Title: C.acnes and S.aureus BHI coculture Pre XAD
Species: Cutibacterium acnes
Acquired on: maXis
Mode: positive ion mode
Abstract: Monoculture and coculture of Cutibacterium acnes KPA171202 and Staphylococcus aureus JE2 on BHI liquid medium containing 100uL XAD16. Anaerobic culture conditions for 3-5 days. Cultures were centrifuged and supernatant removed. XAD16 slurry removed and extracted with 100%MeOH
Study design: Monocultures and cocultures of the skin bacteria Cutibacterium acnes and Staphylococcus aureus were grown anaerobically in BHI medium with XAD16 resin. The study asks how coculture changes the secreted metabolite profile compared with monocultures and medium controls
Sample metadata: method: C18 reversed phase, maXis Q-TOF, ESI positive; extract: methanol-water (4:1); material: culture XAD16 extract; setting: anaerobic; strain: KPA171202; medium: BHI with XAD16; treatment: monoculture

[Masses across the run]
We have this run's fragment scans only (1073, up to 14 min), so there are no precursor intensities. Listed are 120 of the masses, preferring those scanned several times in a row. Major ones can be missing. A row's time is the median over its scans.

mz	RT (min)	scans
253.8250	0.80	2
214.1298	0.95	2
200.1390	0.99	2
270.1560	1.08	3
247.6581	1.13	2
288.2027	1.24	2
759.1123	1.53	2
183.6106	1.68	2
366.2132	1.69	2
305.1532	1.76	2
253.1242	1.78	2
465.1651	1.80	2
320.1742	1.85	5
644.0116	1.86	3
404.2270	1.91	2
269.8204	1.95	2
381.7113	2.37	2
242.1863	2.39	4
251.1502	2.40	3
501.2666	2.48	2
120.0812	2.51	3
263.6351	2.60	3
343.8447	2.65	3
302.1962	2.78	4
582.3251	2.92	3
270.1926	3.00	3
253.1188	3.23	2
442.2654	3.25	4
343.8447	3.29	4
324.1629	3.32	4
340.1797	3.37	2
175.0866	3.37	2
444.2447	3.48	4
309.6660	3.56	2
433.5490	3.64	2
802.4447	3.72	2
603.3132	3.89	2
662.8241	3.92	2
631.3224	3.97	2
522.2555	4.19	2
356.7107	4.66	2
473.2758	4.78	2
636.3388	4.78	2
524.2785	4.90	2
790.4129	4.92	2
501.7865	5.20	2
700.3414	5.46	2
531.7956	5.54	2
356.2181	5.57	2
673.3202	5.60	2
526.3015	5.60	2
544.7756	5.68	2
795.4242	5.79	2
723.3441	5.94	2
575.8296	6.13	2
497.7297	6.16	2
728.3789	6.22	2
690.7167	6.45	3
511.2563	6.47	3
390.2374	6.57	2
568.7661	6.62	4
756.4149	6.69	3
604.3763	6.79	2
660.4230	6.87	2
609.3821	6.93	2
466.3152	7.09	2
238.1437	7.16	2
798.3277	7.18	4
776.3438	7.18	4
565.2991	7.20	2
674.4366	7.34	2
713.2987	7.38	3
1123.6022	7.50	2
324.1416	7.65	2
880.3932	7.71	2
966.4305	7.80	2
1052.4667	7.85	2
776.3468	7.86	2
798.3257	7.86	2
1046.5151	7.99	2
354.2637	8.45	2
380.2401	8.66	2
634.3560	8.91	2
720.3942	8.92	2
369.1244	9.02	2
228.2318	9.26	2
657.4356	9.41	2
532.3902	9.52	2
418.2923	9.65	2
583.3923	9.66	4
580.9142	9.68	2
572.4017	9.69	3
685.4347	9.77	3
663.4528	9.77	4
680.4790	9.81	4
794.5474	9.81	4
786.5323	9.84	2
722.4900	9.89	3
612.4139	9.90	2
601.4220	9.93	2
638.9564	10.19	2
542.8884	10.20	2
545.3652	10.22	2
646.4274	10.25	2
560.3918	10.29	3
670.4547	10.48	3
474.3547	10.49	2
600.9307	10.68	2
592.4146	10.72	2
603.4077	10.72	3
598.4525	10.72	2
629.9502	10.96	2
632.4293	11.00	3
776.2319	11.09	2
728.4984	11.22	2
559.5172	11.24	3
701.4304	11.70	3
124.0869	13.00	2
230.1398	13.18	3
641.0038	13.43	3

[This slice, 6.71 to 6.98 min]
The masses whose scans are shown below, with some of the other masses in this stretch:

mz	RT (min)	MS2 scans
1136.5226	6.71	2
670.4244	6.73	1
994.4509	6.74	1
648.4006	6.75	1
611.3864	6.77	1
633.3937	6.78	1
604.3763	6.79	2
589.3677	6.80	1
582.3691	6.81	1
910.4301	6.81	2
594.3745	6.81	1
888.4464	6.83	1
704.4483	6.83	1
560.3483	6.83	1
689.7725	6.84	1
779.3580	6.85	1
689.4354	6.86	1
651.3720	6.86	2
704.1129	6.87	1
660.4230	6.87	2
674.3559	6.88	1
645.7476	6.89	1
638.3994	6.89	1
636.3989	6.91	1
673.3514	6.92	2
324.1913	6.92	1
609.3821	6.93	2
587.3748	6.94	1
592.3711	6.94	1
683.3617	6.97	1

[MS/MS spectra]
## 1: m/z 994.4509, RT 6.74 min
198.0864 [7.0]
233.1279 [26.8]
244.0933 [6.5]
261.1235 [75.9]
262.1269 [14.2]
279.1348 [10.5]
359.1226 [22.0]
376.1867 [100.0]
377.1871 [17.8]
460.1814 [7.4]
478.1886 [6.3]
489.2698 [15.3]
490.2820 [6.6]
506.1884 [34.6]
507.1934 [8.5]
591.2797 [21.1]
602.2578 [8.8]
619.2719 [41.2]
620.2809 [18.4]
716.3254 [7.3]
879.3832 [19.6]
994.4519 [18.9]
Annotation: Tentative composition C47H64N9O15+. (p = 0.61).
Assigned peaks:
- m/z 233.1279 C13H17N2O2+
- m/z 261.1235 C14H17N2O3+
- m/z 879.3832 C46H53N7O11+•
- m/z 994.4519 precursor

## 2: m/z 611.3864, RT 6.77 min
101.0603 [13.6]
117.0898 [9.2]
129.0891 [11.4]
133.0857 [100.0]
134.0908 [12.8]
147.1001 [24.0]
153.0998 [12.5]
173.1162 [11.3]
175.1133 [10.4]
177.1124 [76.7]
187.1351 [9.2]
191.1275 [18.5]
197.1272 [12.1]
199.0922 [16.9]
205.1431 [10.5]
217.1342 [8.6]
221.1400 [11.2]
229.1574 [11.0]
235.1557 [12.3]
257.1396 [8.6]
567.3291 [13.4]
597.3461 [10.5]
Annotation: Low-mass fragments fit 133.0857 C6H13O3+, 101.0603 C5H9O2+. Possible markers: 133.0857 (polyethylene glycol unit).

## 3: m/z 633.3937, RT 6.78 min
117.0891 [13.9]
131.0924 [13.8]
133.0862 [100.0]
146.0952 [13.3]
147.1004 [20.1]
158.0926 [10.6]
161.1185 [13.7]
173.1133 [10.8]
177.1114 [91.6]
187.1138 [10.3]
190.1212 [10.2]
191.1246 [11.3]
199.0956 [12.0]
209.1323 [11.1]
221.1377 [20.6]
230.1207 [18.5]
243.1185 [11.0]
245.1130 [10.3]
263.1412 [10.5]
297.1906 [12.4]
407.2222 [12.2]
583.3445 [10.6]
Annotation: Low-mass fragments fit 158.0926 C6H12N3O2+, 133.0862 C6H13O3+. Possible markers: 133.0862 (polyethylene glycol unit).

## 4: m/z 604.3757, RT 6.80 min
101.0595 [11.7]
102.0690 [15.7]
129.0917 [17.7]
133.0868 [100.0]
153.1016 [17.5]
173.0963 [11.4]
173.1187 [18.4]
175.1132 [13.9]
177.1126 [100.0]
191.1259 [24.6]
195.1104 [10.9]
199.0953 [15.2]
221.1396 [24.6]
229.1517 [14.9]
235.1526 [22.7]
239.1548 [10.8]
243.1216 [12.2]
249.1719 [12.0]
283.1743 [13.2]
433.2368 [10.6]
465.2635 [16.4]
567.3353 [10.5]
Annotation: Low-mass fragments fit 101.0595 C5H9O2+.

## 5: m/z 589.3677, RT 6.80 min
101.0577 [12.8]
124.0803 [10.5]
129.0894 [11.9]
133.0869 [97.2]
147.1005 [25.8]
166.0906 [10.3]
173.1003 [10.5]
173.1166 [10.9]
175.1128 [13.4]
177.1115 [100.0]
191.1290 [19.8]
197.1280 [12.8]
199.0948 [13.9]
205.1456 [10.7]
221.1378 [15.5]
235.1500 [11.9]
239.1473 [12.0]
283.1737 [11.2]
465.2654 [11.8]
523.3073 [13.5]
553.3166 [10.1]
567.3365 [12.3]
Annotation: No confident match or formula.

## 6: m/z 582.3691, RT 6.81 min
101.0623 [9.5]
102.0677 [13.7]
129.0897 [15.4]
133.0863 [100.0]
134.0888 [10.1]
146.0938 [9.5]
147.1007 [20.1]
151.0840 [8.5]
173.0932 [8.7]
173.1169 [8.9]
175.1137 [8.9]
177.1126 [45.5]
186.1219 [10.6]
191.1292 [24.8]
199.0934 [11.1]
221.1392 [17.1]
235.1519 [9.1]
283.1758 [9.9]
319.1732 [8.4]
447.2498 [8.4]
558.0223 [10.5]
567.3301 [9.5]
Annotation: Low-mass fragments fit 133.0863 C6H13O3+. Possible markers: 133.0863 (polyethylene glycol unit).

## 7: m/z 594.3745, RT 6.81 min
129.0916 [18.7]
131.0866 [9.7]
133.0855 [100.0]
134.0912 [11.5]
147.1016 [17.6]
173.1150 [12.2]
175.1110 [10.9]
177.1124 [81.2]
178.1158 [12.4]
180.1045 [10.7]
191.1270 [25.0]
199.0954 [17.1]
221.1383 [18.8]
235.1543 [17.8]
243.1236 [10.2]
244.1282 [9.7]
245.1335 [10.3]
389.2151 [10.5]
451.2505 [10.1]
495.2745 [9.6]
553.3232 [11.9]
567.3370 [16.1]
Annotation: Low-mass fragments fit 147.1016 C7H15O3+, 133.0855 C6H13O3+, 129.0916 C7H13O2+. Possible markers: 133.0855 (polyethylene glycol unit).

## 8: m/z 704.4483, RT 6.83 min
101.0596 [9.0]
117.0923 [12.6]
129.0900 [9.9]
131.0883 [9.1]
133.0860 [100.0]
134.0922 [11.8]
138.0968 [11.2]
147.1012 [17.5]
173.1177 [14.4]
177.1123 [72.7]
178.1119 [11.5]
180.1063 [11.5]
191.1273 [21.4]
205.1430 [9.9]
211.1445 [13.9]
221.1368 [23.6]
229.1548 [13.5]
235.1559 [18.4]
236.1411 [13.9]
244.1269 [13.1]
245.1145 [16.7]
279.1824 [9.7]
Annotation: Low-mass fragments fit 173.1177 C9H17O3+, 133.0860 C6H13O3+, 101.0596 C5H9O2+. Possible markers: 133.0860 (polyethylene glycol unit).

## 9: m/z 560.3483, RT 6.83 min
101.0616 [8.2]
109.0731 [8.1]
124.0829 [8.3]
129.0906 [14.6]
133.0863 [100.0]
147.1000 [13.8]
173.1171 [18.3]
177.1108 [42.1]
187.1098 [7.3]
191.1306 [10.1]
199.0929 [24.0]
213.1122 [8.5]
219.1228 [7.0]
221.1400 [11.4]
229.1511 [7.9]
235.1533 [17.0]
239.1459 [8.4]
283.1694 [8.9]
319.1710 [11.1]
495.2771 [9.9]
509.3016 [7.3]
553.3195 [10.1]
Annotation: Low-mass fragments fit 173.1171 C9H17O3+, 133.0863 C6H13O3+. Possible markers: 133.0863 (polyethylene glycol unit).

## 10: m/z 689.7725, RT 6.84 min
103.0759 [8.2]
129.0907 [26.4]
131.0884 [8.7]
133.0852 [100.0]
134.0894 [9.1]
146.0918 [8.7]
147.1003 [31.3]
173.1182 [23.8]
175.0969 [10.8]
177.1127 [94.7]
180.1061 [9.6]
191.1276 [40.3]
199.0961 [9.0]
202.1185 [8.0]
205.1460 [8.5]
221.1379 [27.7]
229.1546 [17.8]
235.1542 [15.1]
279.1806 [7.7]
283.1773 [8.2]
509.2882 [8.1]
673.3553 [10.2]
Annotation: Low-mass fragments fit 146.0918 C5H12N3O2+, 129.0907 C7H13O2+, 103.0759 C5H11O2+.

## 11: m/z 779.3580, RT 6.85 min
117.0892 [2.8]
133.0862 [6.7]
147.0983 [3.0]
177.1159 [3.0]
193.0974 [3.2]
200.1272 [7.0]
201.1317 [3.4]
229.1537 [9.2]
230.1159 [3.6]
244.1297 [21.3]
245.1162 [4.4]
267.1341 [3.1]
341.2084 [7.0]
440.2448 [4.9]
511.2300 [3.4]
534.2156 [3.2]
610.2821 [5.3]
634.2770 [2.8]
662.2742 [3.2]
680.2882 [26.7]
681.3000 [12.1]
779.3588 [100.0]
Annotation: Tentative composition C37H52N6NaO11+. This ion alone may not settle the call. (p = 0.76).
Assigned peaks:
- m/z 193.0974 C10H13N2O2+
- m/z 200.1272 C10H18NO3+
- m/z 230.1159 C12H17NNaO2+
- m/z 244.1297 C10H18N3O4+
- m/z 245.1162 C13H15N3O2+•
- m/z 267.1341 C13H19N2O4+
- m/z 534.2156 C22H33N5NaO9+
- m/z 610.2821 C26H43N4NaO11+•
- m/z 634.2770 C34H40N3O9+
- m/z 680.2882 C32H43N5NaO10+
- m/z 779.3588 precursor

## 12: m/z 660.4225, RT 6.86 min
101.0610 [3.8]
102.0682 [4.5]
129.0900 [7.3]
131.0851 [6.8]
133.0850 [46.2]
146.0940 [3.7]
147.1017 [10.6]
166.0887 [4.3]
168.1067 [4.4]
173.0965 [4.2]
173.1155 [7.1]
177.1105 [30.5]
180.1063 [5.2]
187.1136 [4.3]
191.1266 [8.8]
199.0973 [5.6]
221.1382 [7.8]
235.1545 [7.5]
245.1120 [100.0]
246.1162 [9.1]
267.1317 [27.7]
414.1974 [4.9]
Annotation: Low-mass fragments fit 147.1017 C7H15O3+, 131.0851 C10H11+.

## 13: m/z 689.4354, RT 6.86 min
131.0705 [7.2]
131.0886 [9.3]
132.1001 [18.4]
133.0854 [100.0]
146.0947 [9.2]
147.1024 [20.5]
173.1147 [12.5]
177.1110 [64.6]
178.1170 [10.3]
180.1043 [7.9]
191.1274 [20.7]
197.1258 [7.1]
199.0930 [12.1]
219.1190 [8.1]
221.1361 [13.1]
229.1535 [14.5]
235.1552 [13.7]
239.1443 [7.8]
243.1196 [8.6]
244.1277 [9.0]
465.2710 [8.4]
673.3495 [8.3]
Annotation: Low-mass fragments fit 131.0705 C6H11O3+.

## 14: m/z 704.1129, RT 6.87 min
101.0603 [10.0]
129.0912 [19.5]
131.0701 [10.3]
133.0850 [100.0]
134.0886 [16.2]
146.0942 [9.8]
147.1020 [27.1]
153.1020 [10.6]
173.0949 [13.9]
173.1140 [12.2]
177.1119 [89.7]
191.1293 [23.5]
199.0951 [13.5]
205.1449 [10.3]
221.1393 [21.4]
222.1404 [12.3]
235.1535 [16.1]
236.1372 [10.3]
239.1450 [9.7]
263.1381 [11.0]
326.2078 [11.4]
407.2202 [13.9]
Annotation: Best formula C25H28BrF2N7O10 as [M+H]+; not identified further.
Assigned peaks:
- m/z 101.0603 C5H9O2+
- m/z 129.0912 C7H13O2+
- m/z 131.0701 C6H11O3+
- m/z 133.0850 C6H13O3+
- m/z 147.1020 C7H15O3+
- m/z 153.1020 C8H13N2O+
- m/z 177.1119 C8H17O4+
- m/z 191.1293 C10H15N4+
- m/z 205.1449 C11H17N4+
- m/z 235.1535 C11H23O5+

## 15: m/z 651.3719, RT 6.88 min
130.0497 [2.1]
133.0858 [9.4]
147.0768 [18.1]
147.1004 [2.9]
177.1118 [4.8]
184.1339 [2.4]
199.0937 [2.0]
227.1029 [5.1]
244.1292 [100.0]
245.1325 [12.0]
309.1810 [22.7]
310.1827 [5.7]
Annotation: Ion formula C31H51N6O9+; adduct and structure open. (p = 0.95).
Assigned peaks:
- m/z 147.0768 C5H11N2O3+
- m/z 227.1029 C10H15N2O4+
- m/z 244.1292 C10H18N3O4+
- m/z 309.1810 C16H25N2O4+

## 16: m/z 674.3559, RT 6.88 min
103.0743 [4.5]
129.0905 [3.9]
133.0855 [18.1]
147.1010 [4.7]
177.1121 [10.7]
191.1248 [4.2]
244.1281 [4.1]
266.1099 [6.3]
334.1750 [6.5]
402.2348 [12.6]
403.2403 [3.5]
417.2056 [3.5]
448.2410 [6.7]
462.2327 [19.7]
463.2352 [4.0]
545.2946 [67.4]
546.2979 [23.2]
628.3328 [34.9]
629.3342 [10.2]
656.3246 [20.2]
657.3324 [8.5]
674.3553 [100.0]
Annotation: Ion C31H50N6NaO9+, likely [M+Na]+ of C31H50N6O9; structure open. The selected precursor is its M+1 isotope peak. (p = 0.71)

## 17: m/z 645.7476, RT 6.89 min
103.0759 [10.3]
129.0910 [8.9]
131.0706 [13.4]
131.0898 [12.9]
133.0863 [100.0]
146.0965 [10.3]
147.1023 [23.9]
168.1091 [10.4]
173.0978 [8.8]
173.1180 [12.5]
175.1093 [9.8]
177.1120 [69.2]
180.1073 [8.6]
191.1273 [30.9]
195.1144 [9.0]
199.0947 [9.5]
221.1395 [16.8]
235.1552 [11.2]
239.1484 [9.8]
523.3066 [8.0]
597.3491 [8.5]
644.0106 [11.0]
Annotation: Low-mass fragments fit 146.0965 C10H12N+, 133.0863 C6H13O3+, 131.0706 C6H11O3+, 129.0910 C7H13O2+, 103.0759 C5H11O2+. Possible markers: 133.0863 (polyethylene glycol unit).

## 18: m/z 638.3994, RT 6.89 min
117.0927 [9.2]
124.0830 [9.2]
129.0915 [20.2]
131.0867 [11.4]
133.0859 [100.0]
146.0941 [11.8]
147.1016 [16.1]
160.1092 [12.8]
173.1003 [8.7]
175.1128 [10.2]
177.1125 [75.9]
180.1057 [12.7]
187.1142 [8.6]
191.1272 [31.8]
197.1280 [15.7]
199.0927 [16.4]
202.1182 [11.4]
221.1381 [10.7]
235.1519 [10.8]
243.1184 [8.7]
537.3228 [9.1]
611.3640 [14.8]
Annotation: Low-mass fragments fit 147.1016 C7H15O3+, 133.0859 C6H13O3+, 129.0915 C7H13O2+. Possible markers: 133.0859 (polyethylene glycol unit).

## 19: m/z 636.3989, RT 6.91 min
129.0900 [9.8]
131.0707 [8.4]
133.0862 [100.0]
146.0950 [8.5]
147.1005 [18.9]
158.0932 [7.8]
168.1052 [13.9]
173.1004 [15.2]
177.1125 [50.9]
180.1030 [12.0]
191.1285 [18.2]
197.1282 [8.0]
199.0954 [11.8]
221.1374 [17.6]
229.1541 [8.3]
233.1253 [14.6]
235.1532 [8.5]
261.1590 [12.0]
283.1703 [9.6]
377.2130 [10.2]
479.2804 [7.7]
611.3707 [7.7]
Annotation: Low-mass fragments fit 133.0862 C6H13O3+, 131.0707 C6H11O3+. Possible markers: 133.0862 (polyethylene glycol unit).

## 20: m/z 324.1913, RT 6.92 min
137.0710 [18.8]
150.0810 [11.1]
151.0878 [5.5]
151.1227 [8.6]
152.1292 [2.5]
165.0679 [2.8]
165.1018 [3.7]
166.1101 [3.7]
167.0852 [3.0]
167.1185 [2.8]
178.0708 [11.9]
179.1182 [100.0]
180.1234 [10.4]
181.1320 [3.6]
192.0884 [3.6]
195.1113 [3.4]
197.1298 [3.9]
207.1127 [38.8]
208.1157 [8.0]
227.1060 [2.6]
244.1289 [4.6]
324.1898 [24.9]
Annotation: Ion C16H26N3O4+, likely [M+H]+ of C16H25N3O4; structure open. (p = 0.95).
Assigned peaks:
- m/z 137.0710 C7H9N2O+
- m/z 151.1227 C9H15N2+
- m/z 179.1182 C10H15N2O+
- m/z 207.1127 C11H15N2O2+
- m/z 244.1289 C10H18N3O4+
- m/z 324.1898 precursor

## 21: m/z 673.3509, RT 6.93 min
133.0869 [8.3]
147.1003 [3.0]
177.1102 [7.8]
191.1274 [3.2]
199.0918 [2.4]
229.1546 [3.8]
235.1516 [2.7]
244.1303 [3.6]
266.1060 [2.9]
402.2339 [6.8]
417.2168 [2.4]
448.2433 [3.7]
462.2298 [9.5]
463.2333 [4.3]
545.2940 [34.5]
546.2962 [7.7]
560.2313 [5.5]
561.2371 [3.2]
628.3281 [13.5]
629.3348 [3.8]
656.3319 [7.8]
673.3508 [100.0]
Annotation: Ion C31H50N6NaO9+, likely [M+Na]+ of C31H50N6O9; structure open. (p = 0.74).
Assigned peaks:
- m/z 229.1546 C11H21N2O3+
- m/z 235.1516 C7H19N6O3+
- m/z 244.1303 C13H19NNaO2+
- m/z 560.2313 C24H35N5NaO9+
- m/z 673.3508 precursor

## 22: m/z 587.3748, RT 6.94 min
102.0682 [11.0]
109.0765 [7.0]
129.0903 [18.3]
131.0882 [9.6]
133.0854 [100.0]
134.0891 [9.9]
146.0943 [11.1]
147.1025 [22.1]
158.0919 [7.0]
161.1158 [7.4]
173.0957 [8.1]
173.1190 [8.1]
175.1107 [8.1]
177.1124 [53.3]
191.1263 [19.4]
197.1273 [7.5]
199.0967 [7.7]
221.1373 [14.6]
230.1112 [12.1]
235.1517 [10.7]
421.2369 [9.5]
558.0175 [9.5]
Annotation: Low-mass fragments fit 158.0919 C6H12N3O2+, 109.0765 C6H9N2+.

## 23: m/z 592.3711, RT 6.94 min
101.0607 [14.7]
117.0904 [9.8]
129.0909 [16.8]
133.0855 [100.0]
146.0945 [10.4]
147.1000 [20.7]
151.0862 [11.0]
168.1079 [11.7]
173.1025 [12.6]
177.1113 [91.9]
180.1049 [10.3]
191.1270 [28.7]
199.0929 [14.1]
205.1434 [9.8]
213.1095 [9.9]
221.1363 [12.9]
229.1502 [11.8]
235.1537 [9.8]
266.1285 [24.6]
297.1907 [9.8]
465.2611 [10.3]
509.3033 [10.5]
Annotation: Low-mass fragments fit 133.0855 C6H13O3+, 129.0909 C7H13O2+. Possible markers: 133.0855 (polyethylene glycol unit).

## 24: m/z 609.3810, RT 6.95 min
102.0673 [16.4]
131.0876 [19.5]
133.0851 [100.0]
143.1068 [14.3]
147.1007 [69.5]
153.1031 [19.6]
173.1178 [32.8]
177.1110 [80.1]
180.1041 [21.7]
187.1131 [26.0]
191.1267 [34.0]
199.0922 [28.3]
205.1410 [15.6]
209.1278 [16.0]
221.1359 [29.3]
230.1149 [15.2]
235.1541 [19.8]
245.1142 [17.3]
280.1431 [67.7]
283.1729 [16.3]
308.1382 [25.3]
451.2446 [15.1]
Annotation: Low-mass fragments fit 173.1178 C9H17O3+, 143.1068 C8H15O2+.

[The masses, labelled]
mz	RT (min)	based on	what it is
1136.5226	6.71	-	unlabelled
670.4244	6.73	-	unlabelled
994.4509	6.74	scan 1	tentatively C47H64N9O15+
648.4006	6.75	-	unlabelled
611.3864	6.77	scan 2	unlabelled
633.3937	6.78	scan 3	unlabelled
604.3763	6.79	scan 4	unlabelled
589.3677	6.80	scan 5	unlabelled
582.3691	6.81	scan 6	unlabelled
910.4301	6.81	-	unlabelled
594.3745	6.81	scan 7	unlabelled
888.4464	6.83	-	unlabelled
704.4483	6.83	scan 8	unlabelled
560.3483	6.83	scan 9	unlabelled
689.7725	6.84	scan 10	unlabelled
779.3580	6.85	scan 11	tentatively C37H52N6NaO11+
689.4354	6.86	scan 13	unlabelled
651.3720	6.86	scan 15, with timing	probably [M+H]+ of the molecule that gives 673.3514 (C31H50N6O9)
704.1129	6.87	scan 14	probably C25H28BrF2N7O10 [M+H]+
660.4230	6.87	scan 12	unlabelled
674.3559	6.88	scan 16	perhaps an isotope peak of C31H50N6NaO9+
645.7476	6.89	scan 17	unlabelled
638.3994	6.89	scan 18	unlabelled
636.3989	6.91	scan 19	unlabelled
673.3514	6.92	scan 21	probably C31H50N6O9 [M+Na]+
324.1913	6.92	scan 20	probably C16H25N3O4 [M+H]+
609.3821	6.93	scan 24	unlabelled
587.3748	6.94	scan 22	unlabelled
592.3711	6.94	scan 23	unlabelled
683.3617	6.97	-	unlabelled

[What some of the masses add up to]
- At 6.92 min, 2 masses probably come from one molecule, C31H50N6O9: 673.3514 [M+Na]+ and 651.3720 [M+H]+.